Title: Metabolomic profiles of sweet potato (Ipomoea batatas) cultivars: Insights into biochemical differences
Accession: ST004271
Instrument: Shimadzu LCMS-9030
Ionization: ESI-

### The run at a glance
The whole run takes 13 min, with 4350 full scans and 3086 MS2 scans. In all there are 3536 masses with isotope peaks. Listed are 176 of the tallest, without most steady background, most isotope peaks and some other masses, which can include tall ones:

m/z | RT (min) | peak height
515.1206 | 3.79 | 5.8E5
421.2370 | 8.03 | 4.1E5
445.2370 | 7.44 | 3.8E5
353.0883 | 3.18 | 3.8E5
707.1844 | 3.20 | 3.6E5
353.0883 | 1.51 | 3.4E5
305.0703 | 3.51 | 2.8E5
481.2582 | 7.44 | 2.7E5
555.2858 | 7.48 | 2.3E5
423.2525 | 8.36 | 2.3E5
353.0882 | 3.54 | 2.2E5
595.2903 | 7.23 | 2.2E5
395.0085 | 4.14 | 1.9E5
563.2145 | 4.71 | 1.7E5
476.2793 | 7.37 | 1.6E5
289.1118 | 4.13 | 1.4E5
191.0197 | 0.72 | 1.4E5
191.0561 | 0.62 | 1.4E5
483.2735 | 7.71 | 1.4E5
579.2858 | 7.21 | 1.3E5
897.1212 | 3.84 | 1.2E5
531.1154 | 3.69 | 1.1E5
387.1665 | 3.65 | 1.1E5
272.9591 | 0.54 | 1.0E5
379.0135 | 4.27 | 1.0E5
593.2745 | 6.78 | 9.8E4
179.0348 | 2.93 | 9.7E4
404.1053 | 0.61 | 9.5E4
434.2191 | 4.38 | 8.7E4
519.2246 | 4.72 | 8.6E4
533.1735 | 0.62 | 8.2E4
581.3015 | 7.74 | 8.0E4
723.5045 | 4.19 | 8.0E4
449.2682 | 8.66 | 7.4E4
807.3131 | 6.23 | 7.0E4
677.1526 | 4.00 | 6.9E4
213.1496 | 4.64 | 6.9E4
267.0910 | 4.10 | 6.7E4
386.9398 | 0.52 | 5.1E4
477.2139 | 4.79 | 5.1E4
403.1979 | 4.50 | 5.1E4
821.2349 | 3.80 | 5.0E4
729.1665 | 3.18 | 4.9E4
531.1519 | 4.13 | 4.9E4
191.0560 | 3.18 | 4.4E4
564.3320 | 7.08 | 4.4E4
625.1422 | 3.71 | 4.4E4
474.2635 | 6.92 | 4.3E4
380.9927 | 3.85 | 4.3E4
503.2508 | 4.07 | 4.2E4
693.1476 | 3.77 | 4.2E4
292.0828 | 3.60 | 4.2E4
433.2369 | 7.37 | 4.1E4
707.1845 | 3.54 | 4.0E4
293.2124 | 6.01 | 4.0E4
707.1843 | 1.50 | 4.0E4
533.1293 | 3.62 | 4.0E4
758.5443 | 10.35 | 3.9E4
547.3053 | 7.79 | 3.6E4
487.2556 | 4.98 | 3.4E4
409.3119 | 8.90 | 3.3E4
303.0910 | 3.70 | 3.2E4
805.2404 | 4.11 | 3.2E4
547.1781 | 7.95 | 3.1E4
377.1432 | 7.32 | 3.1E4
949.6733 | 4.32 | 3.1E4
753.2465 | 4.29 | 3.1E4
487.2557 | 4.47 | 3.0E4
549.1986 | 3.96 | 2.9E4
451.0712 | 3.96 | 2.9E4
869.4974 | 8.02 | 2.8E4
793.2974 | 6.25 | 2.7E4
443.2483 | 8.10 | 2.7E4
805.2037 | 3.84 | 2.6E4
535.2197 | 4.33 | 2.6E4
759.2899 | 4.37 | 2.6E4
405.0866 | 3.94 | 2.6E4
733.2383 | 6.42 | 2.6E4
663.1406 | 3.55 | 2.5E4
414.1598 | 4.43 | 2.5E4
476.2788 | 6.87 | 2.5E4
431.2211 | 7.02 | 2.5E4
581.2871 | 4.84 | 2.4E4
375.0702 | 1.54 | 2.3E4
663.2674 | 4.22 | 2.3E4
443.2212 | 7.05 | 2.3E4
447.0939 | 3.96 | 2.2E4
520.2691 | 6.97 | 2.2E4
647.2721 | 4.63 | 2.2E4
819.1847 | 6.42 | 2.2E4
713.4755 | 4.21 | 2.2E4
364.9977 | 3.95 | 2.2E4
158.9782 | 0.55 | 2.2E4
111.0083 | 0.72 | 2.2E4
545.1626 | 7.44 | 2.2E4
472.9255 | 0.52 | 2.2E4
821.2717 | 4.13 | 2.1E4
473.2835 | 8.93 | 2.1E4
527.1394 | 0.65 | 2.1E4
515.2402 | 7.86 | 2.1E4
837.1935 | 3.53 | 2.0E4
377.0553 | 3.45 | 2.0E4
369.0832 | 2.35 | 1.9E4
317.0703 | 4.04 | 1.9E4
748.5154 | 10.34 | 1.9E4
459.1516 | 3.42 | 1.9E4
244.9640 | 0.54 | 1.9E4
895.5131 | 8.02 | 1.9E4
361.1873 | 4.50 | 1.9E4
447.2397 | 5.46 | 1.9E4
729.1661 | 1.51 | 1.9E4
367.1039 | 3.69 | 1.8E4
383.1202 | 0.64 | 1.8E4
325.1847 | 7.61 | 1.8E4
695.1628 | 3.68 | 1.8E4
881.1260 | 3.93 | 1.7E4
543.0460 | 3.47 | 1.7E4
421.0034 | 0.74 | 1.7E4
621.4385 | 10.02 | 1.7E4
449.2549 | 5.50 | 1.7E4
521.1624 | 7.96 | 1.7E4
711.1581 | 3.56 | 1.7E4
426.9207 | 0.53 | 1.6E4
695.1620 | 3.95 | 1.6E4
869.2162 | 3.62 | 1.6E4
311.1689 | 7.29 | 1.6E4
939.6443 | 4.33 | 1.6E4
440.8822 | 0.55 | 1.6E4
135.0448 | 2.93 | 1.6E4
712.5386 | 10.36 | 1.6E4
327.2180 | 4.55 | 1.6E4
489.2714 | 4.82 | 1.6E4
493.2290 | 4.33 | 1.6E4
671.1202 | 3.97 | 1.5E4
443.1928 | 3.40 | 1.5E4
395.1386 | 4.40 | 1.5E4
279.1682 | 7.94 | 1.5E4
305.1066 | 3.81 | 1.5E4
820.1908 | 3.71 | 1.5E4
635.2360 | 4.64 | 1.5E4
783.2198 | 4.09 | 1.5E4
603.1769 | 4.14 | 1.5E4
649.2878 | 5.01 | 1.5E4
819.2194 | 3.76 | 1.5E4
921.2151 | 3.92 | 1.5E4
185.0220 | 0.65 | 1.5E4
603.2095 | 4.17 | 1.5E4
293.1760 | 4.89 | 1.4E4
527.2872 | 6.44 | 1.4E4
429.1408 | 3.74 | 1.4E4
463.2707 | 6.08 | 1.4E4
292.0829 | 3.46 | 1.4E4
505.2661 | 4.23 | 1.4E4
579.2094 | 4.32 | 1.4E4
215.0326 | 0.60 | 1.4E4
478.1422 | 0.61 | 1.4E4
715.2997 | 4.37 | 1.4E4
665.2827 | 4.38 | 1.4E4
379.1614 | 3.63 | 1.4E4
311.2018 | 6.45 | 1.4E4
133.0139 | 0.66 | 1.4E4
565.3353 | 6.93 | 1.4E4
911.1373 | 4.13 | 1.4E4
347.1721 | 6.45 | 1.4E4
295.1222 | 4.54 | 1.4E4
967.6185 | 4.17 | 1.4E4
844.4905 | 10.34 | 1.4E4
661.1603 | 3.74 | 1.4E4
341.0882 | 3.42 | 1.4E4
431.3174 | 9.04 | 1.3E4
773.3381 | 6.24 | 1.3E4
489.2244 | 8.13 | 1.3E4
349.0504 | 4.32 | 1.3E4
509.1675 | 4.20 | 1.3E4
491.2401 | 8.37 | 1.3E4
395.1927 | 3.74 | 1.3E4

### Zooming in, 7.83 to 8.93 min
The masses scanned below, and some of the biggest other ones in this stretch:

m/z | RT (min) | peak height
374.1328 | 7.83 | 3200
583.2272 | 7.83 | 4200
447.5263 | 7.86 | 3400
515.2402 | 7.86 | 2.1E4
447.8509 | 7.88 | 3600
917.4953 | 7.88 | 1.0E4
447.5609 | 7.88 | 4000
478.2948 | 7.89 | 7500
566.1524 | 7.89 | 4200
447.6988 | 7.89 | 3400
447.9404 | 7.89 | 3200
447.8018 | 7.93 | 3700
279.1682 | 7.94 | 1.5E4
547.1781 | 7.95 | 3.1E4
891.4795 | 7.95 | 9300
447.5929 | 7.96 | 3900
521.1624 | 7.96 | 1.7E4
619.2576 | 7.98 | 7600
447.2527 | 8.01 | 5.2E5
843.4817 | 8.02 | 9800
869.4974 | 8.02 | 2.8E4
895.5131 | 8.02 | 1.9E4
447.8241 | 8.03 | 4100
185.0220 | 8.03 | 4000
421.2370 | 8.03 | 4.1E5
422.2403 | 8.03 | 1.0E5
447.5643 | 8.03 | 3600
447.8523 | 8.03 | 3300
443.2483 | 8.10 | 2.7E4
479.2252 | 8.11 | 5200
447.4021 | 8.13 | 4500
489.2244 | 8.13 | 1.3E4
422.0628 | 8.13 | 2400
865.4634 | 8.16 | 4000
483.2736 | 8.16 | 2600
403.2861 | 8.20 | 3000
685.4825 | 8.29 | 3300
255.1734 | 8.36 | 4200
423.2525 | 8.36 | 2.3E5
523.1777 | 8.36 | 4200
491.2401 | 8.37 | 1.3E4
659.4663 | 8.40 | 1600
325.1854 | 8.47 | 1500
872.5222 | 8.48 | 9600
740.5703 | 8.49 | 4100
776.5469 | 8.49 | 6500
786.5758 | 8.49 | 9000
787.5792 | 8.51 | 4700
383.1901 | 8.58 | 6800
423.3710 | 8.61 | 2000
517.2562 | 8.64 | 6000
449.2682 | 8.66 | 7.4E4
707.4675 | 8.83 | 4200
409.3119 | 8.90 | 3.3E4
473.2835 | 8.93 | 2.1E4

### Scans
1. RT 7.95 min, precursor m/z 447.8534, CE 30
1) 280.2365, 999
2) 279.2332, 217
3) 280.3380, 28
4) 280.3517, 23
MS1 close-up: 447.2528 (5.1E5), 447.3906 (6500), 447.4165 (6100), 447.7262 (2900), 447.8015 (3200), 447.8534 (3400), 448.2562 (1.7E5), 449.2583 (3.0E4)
Reads as multiply charged ion. Another ion of the same compound would help confirm this. Estimated probability 0.90. The spectrum may be mixed.

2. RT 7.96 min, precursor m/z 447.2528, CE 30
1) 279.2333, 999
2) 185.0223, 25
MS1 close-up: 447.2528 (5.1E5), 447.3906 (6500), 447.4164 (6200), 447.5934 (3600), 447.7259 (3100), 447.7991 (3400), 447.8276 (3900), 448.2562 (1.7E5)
Tentatively CCCCCC=CCC=CCCCCCCCC(=O)OCC(O)COP(=O)(O)OC or a related isomer (C22H41O7P, [M-H]-). Estimated probability 0.56. Likely class: Glycerophospholipids.
Annotated peaks:
  279.2333 C18H31O2-

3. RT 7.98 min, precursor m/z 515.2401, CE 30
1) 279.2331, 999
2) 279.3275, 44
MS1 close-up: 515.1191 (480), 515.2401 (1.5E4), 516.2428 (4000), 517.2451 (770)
C23H41NaO9P-; most likely C22H41O7P as [M-H+HCOONa]-. No structure assigned. Another ion of the same compound would help confirm this. Estimated probability 0.75.
Annotated peaks:
  279.2331 C18H31O2-

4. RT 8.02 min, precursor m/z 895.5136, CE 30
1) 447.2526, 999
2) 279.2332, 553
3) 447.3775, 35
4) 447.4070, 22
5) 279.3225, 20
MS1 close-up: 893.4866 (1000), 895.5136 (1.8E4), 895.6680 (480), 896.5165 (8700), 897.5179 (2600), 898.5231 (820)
Comes out with scan 2, and the two masses fit one molecule, C22H41O7P, as [M-H]- there and [2M-H]- here. The ion is then C44H81O14P2-.
Annotated peaks:
  279.2332 C18H31O2-

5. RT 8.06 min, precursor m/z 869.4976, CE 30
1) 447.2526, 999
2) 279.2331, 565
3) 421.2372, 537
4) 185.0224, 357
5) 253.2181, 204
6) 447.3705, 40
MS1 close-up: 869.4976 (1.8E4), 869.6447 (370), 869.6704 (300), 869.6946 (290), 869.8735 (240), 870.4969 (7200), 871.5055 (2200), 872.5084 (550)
Tentative composition C43H79ClO13P-. Another ion of the same compound would help confirm this. Estimated probability 0.75.
Annotated peaks:
  253.2181 C16H29O2-
  279.2331 C18H31O2-

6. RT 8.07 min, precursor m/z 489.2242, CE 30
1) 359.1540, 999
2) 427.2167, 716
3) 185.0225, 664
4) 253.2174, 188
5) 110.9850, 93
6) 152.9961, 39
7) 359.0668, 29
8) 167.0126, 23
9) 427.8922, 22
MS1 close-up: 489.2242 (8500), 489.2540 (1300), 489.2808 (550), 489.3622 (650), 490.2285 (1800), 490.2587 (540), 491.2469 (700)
Tentative composition C21H39NaO9P-. Another ion of the same compound would help confirm this. Much of the strong signal is not assigned to this ion.

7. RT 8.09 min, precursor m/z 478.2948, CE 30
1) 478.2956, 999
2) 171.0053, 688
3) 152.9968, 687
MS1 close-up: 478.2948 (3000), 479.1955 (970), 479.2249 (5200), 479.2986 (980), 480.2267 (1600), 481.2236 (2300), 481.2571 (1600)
C23H45NO7P-; most likely C23H46NO7P as [M-H]-. No structure assigned. Estimated probability 0.97. Likely class: Glycerophospholipids.
Annotated peaks:
  171.0053 C3H8O6P-
  478.2956 C23H45NO7P- precursor
Ranked candidates for C23H46NO7P [M-H]-:
  0.50 GP-NAE 18:1, CCCCCCCCC=CCCCCCCCC(=O)NCCOP(=O)(O)OCC(O)CO
  0.08 CCCCCCCCC=CCCCCCCCC(=O)C(CN)OP(=O)(O)OCC(O)CO
  0.42 other

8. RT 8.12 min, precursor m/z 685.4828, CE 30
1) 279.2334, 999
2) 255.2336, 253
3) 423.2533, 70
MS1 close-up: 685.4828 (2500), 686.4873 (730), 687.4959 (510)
C38H70O8P-; most likely C38H71O8P as [M-H]-. No structure assigned. Estimated probability 0.98. Likely class: Glycerophospholipids.
Annotated peaks:
  255.2336 C16H31O2-
  279.2334 C18H31O2-
Ranked candidates for C38H71O8P [M-H]-:
  0.13 CCCCCC=CCC=CCCCCCCCC(=O)OCC(COP(=O)(O)OC)OC(=O)CCCCCCCCCCCCCCC (in silico)
  0.11 CCCCCCC=CCCCCCCCC(=O)OCC(COP(=O)(O)OC)OC(=O)CCCCCCCC=CCCCCCCCC
  0.04 CCCCCCCC=CCCCCCCCC(=O)OCC(COP(=O)(O)OC)OC(=O)CCCCCCCC=CCCCCCCC
  0.72 other

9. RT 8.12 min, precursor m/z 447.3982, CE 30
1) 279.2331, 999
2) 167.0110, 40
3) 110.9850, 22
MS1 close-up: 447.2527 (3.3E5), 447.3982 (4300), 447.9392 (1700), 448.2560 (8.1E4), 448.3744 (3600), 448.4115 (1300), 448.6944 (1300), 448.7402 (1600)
Candidate ion formulas, none certain: C28H51N2O2- 0.14. The spectrum may be mixed.

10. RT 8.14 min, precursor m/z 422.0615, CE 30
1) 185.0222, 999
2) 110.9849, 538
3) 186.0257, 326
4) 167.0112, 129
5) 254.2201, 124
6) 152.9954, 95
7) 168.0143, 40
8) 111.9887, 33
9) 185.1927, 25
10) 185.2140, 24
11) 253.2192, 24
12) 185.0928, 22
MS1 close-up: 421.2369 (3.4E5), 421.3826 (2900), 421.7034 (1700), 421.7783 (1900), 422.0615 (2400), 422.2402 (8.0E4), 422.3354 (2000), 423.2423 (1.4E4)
Candidate ion formulas, none certain: C13H17N3O11P- 0.30. The spectrum may be mixed.

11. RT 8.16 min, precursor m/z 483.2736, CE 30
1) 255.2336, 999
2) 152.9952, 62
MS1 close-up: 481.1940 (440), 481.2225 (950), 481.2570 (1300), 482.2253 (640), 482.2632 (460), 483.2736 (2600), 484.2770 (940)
A weak lead: LPG 16:0, C22H45O9P, [M-H]-. Estimated probability 0.65.
Annotated peaks:
  152.9952 C3H6O5P-
  255.2336 C16H31O2-

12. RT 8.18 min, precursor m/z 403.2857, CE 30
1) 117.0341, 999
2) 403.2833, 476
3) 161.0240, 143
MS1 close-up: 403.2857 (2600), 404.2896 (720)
C25H39O4-; most likely C25H40O4 as [M-H]-. No structure assigned. Estimated probability 0.98. Likely class: Benzene and substituted derivatives.
Annotated peaks:
  117.0341 C8H5O-
  161.0240 C9H5O3-
  403.2833 C25H39O4- precursor
Ranked candidates for C25H40O4 [M-H]-:
  0.16 bis(2-ethylhexyl) 2-phenylpropanedioate, CCCCC(CC)COC(=O)C(C(=O)OCC(CC)CCCC)c1ccccc1
  0.11 hexadecyl 3-(3,4-dihydroxyphenyl)prop-2-enoate, CCCCCCCCCCCCCCCCOC(=O)C=Cc1ccc(O)c(O)c1
  0.04 bis(2-ethylhexyl) cyclohepta-1,3,6-triene-1,2-dicarboxylate, CCCCC(CC)COC(=O)C1=C(C(=O)OCC(CC)CCCC)C=CCC=C1
  0.69 other

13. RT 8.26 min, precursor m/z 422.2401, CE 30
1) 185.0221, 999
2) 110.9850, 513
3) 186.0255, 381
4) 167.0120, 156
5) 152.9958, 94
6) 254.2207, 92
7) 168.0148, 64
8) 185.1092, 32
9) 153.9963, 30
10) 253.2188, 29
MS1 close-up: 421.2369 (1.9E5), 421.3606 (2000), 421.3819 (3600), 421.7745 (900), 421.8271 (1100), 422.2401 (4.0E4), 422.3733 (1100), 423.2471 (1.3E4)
C20H38O7P-; most likely C20H39O7P as [M-H]-. No structure assigned. Estimated probability 0.86. Likely class: Glycerophospholipids. What was isolated is the M+1 isotope of that ion.

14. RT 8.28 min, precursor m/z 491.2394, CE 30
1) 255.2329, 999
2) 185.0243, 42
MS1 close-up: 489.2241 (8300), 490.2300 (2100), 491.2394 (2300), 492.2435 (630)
Tentative composition C21H41NaO9P-. Another ion of the same compound would help confirm this. Estimated probability 0.86.
Annotated peaks:
  255.2329 C16H31O2-

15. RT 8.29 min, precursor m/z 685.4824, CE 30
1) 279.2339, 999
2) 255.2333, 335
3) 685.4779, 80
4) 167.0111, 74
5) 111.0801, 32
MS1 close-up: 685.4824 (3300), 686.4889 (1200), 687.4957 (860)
The ion is C38H70O8P-.

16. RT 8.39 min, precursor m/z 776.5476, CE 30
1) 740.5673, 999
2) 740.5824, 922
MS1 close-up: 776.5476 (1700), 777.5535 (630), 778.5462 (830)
Likely the lipid HexCer 36:2;O3 (C42H79NO9, [M+Cl]-). Another ion of the same compound would help confirm this. Estimated probability 0.86.
Annotated peaks:
  740.5673 C42H78NO9- loss of HCl

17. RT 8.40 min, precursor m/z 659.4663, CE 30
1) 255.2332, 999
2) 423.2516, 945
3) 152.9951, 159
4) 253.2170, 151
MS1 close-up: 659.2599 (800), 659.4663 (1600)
Tentatively CCCCCCC=CCCCCCCCC(=O)OC(COC(=O)CCCCCCCCCCCCCCC)COP(=O)(O)OC or a related isomer (C36H69O8P, [M-H]-). Estimated probability 0.54. Likely class: Glycerophospholipids.
Annotated peaks:
  152.9951 C3H6O5P-
  253.2170 C16H29O2-
  255.2332 C16H31O2-
  423.2516 C20H40O7P-

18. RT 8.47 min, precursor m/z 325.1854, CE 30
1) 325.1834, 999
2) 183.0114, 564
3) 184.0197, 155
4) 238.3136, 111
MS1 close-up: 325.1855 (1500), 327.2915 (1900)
C18H29O3S-; most likely C18H30O3S as [M-H]-. No structure assigned. Estimated probability 1.00. Likely class: Benzene and substituted derivatives.
Annotated peaks:
  183.0114 C8H7O3S-
  184.0197 C8H8O3S-•
  325.1834 C18H29O3S- precursor
Ranked candidates for C18H30O3S [M-H]-:
  0.18 4-dodecan-2-ylbenzenesulfonic acid, CCCCCCCCCCC(C)c1ccc(S(=O)(=O)O)cc1
  0.12 4-dodecan-3-ylbenzenesulfonic acid, CCCCCCCCCC(CC)c1ccc(S(=O)(=O)O)cc1
  0.05 4-dodecan-4-ylbenzenesulfonic acid, CCCCCCCCC(CCC)c1ccc(S(=O)(=O)O)cc1
  0.03 4-dodecan-5-ylbenzenesulfonic acid, CCCCCCCC(CCCC)c1ccc(S(=O)(=O)O)cc1
  0.62 other

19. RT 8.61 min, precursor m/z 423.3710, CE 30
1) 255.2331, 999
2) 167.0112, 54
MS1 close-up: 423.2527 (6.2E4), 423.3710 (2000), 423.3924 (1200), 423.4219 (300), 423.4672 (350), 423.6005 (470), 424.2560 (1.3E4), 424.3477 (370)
Candidate ion formulas, none certain: C24H47N4O2- 0.33. The spectrum may be mixed.

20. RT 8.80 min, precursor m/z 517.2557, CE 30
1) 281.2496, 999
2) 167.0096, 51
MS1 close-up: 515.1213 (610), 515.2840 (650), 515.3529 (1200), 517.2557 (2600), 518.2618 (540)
The ion is C23H43NaO9P-. Another ion of the same compound would help confirm this.

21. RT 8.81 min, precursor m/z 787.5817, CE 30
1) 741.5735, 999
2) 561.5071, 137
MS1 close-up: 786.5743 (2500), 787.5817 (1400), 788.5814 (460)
Tentative composition C43H80NO11-. Estimated probability 0.89. Likely class: Sphingolipids. What was isolated is the M+1 isotope of that ion.

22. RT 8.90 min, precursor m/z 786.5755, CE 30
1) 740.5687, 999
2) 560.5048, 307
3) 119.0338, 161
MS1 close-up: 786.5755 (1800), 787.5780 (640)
This mass peaks at the same time as that of scan 16, and together they fit one molecule, C42H79NO9, as [M+Cl]- there and [M+HCOO]- here. That would make the ion C43H80NO11-.
Annotated peaks:
  119.0338 C4H7O4-
  560.5048 C36H66NO3-
  740.5687 C42H78NO9- loss of CH2O2

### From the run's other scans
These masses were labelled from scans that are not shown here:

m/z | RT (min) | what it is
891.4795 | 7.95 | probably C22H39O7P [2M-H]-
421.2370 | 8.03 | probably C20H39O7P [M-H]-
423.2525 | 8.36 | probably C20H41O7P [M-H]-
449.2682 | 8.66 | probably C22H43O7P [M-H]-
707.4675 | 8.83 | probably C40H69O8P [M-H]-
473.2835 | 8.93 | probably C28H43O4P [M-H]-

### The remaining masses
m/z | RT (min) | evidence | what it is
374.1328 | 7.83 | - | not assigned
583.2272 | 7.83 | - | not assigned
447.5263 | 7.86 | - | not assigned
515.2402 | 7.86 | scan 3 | probably C22H41O7P [M-H+HCOONa]-
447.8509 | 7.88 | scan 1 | probably a multiply charged ion
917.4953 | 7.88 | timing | probably [2M+Na-2H]- of the molecule that gives 515.2402 (C22H41O7P)
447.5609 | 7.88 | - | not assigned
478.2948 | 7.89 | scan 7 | probably C23H46NO7P [M-H]-
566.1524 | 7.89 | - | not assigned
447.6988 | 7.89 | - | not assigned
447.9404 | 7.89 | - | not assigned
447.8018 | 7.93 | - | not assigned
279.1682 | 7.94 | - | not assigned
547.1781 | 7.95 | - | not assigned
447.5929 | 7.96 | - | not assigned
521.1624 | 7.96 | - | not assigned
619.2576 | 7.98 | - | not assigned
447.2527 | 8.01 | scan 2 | tentatively CCCCCC=CCC=CCCCCCCCC(=O)OCC(O)COP(=O)(O)OC or an isomer, C22H41O7P [M-H]-
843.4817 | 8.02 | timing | probably [2M-H]- of the molecule that gives 421.2370 (C20H39O7P)
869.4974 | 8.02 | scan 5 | tentatively C43H79ClO13P-
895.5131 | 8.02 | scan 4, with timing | probably [2M-H]- of the molecule that gives 447.2527 (tentatively CCCCCC=CCC=CCCCCCCCC(=O)OCC(O)COP(=O)(O)OC or an isomer)
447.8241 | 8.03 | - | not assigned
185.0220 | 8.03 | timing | probably an in-source fragment of the molecule that gives 869.4974 (tentatively C43H79ClO13P-)
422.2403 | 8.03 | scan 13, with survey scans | probably an isotope peak of 421.2370
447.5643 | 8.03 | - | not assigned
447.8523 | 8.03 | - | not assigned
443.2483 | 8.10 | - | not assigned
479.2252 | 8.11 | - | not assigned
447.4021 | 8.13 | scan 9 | not assigned
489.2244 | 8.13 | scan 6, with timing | probably [M-H+HCOONa]- of the molecule that gives 421.2370 (C20H39O7P)
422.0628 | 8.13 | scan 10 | not assigned
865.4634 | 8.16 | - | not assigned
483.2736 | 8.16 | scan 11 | tentatively LPG 16:0, C22H45O9P [M-H]-
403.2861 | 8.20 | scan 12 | probably C25H40O4 [M-H]-
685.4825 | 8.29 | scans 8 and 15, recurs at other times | probably C38H71O8P [M-H]- (perhaps background, or a peak's tail)
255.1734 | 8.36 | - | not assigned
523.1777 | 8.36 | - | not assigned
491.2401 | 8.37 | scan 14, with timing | probably [M-H+HCOONa]- of the molecule that gives 423.2525 (C20H41O7P)
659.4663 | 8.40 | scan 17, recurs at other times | tentatively CCCCCCC=CCCCCCCCC(=O)OC(COC(=O)CCCCCCCCCCCCCCC)COP(=O)(O)OC or an isomer, C36H69O8P [M-H]- (perhaps background, or a peak's tail)
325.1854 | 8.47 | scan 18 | probably C18H30O3S [M-H]-
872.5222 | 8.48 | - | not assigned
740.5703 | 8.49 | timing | probably [M-H]- of the molecule that gives 776.5469 (likely HexCer 36:2;O3)
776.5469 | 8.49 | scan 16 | likely HexCer 36:2;O3, C42H79NO9 [M+Cl]-
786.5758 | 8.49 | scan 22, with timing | probably [M+HCOO]- of the molecule that gives 776.5469 (likely HexCer 36:2;O3)
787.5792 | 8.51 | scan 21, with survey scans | probably an isotope peak of 786.5758
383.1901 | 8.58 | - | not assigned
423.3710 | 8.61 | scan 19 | not assigned
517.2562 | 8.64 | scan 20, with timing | probably [M-H+HCOONa]- of the molecule that gives 449.2682 (C22H43O7P)
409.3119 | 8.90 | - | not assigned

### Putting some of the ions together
- At 7.86 min, 2 masses probably come from one molecule, C22H41O7P: 515.2402 [M-H+HCOONa]- and 917.4953 [2M+Na-2H]-.
- At 8.01 min, 2 masses probably come from one molecule, tentatively CCCCCC=CCC=CCCCCCCCC(=O)OCC(O)COP(=O)(O)OC or an isomer (C22H41O7P): 447.2527 [M-H]- and 895.5131 [2M-H]-.
- At 8.03 min, 3 masses probably come from one molecule, C20H39O7P: 421.2370 [M-H]-, 489.2244 [M-H+HCOONa]- and 843.4817 [2M-H]-.
- At 8.36 min, 2 masses probably come from one molecule, C20H41O7P: 423.2525 [M-H]- and 491.2401 [M-H+HCOONa]-.
- At 8.49 min, 3 masses probably come from one molecule, likely HexCer 36:2;O3 (C42H79NO9): 776.5469 [M+Cl]-, 740.5703 [M-H]- and 786.5758 [M+HCOO]-.
- At 8.66 min, 2 masses probably come from one molecule, C22H43O7P: 449.2682 [M-H]- and 517.2562 [M-H+HCOONa]-.